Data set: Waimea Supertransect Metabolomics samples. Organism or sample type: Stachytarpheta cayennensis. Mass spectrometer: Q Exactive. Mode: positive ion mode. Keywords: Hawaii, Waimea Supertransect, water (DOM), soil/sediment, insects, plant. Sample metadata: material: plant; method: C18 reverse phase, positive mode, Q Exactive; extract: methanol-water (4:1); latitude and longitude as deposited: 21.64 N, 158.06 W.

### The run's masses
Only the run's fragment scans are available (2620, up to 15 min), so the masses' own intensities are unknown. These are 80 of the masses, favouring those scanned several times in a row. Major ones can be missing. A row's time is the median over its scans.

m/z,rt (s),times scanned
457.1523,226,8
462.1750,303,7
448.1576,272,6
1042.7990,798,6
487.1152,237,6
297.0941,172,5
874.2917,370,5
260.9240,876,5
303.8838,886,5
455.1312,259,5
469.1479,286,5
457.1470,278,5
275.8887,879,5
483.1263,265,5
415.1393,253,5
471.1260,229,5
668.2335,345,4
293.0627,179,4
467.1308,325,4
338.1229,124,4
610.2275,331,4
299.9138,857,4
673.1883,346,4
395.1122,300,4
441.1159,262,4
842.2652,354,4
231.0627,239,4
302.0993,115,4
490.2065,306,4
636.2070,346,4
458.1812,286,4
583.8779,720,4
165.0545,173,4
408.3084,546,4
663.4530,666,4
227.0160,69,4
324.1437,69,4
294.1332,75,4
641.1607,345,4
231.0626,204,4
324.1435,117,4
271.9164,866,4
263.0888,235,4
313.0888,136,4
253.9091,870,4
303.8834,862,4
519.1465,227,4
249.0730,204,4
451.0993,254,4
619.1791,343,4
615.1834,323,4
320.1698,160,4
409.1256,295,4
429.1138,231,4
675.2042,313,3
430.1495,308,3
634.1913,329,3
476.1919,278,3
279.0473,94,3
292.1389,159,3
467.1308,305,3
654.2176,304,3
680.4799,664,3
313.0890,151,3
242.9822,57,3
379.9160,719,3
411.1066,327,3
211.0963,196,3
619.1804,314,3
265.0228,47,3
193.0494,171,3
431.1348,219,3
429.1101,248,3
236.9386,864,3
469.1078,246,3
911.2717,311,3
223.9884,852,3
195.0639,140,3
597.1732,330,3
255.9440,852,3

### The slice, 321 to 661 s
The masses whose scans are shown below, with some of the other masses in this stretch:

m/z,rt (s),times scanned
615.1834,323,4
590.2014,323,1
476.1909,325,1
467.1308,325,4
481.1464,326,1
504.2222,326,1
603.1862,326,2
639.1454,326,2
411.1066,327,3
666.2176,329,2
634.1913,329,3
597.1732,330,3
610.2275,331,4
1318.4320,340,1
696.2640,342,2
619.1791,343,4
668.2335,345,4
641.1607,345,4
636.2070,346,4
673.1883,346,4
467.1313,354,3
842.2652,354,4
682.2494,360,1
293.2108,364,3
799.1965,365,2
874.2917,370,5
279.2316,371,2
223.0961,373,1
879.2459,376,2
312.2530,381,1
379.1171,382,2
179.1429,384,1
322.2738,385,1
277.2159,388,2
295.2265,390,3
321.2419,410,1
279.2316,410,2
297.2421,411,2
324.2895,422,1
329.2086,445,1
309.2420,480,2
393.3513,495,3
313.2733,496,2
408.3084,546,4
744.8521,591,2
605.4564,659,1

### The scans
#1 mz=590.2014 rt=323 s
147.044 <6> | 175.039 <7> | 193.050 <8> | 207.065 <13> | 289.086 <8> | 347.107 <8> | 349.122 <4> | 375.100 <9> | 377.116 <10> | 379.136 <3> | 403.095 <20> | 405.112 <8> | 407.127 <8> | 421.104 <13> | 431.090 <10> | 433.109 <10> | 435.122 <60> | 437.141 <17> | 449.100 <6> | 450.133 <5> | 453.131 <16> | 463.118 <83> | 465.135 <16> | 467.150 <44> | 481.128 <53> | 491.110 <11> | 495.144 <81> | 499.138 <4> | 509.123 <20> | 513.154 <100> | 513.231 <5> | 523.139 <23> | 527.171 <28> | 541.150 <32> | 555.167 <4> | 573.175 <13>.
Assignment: Peaks explained: 513.154 C30H25O8+, 463.118 C29H19O6+. Likely formula C32H28O10 ([M+NH4]+, ion C32H32NO10+). (p = 0.91)

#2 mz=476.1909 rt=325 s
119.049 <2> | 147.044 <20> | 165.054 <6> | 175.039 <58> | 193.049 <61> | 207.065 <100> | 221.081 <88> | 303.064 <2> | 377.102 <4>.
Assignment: Peaks explained: 221.081 C12H13O4+, 207.065 C11H11O4+, 193.049 C10H9O4+, 175.039 C10H7O3+, 165.054 C9H9O3+, 147.044 C9H7O2+. Ion formula probably C24H30NO9+. (p = 0.53)

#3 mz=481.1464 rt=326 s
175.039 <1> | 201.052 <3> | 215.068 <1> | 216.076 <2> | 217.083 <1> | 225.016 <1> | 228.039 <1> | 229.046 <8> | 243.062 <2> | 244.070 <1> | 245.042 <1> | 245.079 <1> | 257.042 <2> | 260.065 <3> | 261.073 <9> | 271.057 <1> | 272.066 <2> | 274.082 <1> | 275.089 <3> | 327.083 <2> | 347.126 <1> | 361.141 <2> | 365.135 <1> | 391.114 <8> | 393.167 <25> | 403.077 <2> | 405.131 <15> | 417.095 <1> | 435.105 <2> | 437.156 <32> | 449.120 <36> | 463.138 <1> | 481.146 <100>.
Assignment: Fragments: 449.120 C23H22NaO8+, 405.131 C22H22NaO6+. Likely formula C24H26O9 ([M+Na]+, ion C24H26NaO9+).

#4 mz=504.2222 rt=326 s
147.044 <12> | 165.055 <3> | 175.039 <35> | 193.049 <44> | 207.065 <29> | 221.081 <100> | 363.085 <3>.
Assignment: Assigned ions: 221.081 C12H13O4+, 193.049 C10H9O4+, 175.039 C10H7O3+. The ion is best explained as C26H34NO9+.

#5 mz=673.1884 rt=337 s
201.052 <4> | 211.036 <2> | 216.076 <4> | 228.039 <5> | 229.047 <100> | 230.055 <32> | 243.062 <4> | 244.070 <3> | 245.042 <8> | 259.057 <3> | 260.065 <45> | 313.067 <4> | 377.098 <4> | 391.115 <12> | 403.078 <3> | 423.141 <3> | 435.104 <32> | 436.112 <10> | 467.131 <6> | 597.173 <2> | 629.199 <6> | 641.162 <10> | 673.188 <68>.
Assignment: Fragment formulas: 629.199 C33H34NaO11+, 245.042 C11H10NaO5+, 229.047 C11H10NaO4+, 201.052 C10H10NaO3+. Likely formula C34H34O13 ([M+Na]+, ion C34H34NaO13+). (p = 0.93) Likely class: Benzene and substituted derivatives.

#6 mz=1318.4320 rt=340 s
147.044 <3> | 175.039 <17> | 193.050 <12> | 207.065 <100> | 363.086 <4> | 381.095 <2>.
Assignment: Likely formula C34H34O13 ([2M+NH4]+, ion C68H72NO26+). This ion alone may not settle the call. (p = 0.86)

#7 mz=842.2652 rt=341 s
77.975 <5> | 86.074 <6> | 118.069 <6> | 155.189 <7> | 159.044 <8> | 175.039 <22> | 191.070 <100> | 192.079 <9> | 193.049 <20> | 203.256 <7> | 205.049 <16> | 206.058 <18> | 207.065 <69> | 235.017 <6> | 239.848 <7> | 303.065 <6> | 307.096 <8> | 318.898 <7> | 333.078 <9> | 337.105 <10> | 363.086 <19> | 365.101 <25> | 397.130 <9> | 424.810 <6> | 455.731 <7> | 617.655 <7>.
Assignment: Ion formula probably C44H44NO16+. This ion alone may not settle the call. (p = 0.57)

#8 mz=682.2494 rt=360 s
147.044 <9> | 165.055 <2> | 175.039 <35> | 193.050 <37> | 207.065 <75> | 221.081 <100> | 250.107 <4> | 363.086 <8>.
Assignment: Tentative formulas, best first: C35H40NO13+, score 0.54. Assuming C35H40NO13+: fragments: 221.081 C12H13O4+, 207.065 C11H11O4+, 193.050 C10H9O4+.

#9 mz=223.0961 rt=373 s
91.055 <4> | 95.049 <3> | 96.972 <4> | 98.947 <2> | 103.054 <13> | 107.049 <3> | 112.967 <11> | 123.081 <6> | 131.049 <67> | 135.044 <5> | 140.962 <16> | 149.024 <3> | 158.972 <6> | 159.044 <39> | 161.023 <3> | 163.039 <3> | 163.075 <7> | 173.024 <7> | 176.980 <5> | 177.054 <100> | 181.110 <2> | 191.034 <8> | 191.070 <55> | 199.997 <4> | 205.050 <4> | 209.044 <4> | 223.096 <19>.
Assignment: Assigned ions: 177.054 C10H9O3+, 131.049 C9H7O+. Likely formula C12H14O4 ([M+H]+, ion C12H15O4+). (p = 0.89).
Candidates for C12H14O4 [M+H]+, with the chance of each:
- 6% dimethyl 2-benzylpropanedioate, COC(=O)C(Cc1ccccc1)C(=O)OC
- 4% dimethyl 3,3a,6,6a-tetrahydropentalene-1,4-dicarboxylate, COC(=O)C1=CCC2C(C(=O)OC)=CCC12
- 90% other

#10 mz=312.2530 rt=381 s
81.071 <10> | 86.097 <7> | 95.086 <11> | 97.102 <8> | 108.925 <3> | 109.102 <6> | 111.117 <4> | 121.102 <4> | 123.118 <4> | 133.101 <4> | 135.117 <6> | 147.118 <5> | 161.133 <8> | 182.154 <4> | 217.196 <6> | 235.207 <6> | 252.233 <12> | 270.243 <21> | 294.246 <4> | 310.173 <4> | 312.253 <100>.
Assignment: Assigned ions: 270.243 C16H32NO2+, 252.233 C16H30NO+, 161.133 C12H17+, 97.102 C7H13+, 95.086 C7H11+, 81.071 C6H9+. The ion is C18H34NO3+. (p = 0.99)

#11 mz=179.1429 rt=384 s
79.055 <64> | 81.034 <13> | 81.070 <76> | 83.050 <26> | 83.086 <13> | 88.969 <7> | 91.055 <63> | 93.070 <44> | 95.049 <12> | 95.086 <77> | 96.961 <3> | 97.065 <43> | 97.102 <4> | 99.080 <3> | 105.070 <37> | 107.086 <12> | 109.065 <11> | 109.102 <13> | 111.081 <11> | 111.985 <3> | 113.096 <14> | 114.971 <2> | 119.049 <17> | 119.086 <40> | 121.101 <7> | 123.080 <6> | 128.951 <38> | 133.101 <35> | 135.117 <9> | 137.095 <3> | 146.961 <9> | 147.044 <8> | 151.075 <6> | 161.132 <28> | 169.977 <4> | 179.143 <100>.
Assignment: Peaks explained: 97.065 C6H9O+, 95.086 C7H11+, 93.070 C7H9+, 91.055 C7H7+, 81.070 C6H9+, 79.055 C6H7+. The ion is C12H19O+. (p = 1.00)

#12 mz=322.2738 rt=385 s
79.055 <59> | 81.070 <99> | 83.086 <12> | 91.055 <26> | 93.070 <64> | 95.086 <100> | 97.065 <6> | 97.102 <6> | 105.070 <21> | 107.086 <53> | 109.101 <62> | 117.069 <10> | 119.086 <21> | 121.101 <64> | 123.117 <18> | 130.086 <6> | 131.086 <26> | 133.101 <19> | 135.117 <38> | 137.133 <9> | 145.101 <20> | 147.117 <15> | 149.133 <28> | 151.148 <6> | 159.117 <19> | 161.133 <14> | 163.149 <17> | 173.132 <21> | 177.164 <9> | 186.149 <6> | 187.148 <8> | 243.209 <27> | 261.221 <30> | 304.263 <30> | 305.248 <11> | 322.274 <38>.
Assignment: Fragments: 95.086 C7H11+, 81.070 C6H9+. The ion is C20H36NO2+. (p = 1.00)

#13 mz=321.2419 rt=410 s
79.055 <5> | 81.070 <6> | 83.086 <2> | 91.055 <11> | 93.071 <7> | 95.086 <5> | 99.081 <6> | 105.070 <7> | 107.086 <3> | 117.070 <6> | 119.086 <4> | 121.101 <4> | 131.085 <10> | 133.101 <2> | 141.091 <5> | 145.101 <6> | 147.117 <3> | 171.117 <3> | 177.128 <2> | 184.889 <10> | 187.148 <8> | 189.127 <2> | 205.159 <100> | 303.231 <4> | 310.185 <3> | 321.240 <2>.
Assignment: Fragment formulas: 205.159 C14H21O+, 187.148 C14H19+, 131.085 C10H11+, 105.070 C8H9+, 93.071 C7H9+, 91.055 C7H7+. Likely formula C20H32O3 ([M+H]+, ion C20H33O3+). (p = 0.77)

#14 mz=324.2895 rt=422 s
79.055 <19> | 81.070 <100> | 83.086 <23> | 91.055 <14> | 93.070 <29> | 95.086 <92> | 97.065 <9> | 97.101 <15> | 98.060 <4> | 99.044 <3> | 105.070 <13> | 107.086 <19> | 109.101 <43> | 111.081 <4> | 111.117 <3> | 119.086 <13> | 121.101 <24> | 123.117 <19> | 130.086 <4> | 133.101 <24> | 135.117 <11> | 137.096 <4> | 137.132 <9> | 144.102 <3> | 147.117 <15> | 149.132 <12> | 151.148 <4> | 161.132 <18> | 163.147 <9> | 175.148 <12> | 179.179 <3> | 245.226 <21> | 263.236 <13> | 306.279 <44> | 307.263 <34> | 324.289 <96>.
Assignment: Assigned product ions: 133.101 C10H13+, 121.101 C9H13+, 109.101 C8H13+, 95.086 C7H11+, 93.070 C7H9+, 81.070 C6H9+. The ion is C20H38NO2+. (p = 1.00)

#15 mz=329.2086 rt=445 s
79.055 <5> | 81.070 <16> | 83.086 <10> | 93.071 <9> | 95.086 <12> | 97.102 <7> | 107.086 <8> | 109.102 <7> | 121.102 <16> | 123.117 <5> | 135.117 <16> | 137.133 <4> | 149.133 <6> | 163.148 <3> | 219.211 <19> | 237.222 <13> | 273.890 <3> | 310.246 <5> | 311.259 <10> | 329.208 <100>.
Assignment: The ion is C19H30NaO3+. This ion alone may not settle the call. (p = 0.98)

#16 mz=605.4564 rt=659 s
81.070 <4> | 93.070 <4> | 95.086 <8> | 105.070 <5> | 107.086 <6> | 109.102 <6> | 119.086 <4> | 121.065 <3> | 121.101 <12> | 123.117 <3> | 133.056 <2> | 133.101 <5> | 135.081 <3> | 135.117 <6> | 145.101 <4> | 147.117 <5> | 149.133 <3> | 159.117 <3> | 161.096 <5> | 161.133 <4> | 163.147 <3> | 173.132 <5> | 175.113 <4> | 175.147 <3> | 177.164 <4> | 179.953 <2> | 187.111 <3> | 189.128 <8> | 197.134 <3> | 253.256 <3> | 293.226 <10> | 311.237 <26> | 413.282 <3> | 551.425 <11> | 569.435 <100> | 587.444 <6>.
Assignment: Peaks explained: 551.425 C40H55O+, 311.237 C22H31O+, 121.101 C9H13+. The ion is C40H61O4+.

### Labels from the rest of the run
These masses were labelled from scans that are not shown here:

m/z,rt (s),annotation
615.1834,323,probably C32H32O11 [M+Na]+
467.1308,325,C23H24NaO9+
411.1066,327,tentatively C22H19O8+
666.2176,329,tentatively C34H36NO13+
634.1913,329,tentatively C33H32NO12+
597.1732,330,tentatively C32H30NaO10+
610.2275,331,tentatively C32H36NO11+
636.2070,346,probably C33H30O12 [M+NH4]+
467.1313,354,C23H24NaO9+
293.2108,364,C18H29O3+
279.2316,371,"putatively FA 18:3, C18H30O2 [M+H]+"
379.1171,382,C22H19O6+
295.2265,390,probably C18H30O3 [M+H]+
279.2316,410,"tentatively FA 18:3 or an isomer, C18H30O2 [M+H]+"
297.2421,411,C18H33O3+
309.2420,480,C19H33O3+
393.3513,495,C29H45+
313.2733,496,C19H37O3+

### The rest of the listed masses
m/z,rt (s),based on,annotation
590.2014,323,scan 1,probably C32H28O10 [M+NH4]+
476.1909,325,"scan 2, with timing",probably [M+NH4]+ of the molecule that gives 481.1464 (C24H26O9)
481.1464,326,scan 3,probably C24H26O9 [M+Na]+
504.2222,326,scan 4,C26H34NO9+
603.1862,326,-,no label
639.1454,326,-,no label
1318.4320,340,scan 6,probably C34H34O13 [2M+NH4]+
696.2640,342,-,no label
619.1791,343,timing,probably [M+H]+ of the molecule that gives 636.2070 (C33H30O12)
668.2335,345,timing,probably [M+NH4]+ of the molecule that gives 673.1883 (C34H34O13)
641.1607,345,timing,probably [M+Na]+ of the molecule that gives 636.2070 (C33H30O12)
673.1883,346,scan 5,probably C34H34O13 [M+Na]+
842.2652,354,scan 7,tentatively C44H44NO16+
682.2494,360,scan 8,no label
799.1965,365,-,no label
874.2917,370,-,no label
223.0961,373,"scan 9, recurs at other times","probably C12H14O4 [M+H]+ (perhaps background, or a peak's tail)"
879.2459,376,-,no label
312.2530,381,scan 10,C18H34NO3+
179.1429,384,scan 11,C12H19O+
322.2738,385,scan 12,C20H36NO2+
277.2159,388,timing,probably [M+H-H2O]+ of the molecule that gives 295.2265 (C18H30O3)
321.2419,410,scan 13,probably C20H32O3 [M+H]+
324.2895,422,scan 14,C20H38NO2+
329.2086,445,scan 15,probably C19H30NaO3+
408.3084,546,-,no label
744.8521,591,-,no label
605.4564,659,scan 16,probably C40H61O4+

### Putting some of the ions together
- At 326 s, 2 masses probably come from one molecule, C24H26O9: 481.1464 [M+Na]+ and 476.1909 [M+NH4]+.
- At 346 s, 3 masses probably come from one molecule, C33H30O12: 636.2070 [M+NH4]+, 619.1791 [M+H]+ and 641.1607 [M+Na]+.
- At 346 s, 2 masses probably come from one molecule, C34H34O13: 673.1883 [M+Na]+ and 668.2335 [M+NH4]+.
- At 390 s, 2 masses probably come from one molecule, C18H30O3: 295.2265 [M+H]+ and 277.2159 [M+H-H2O]+.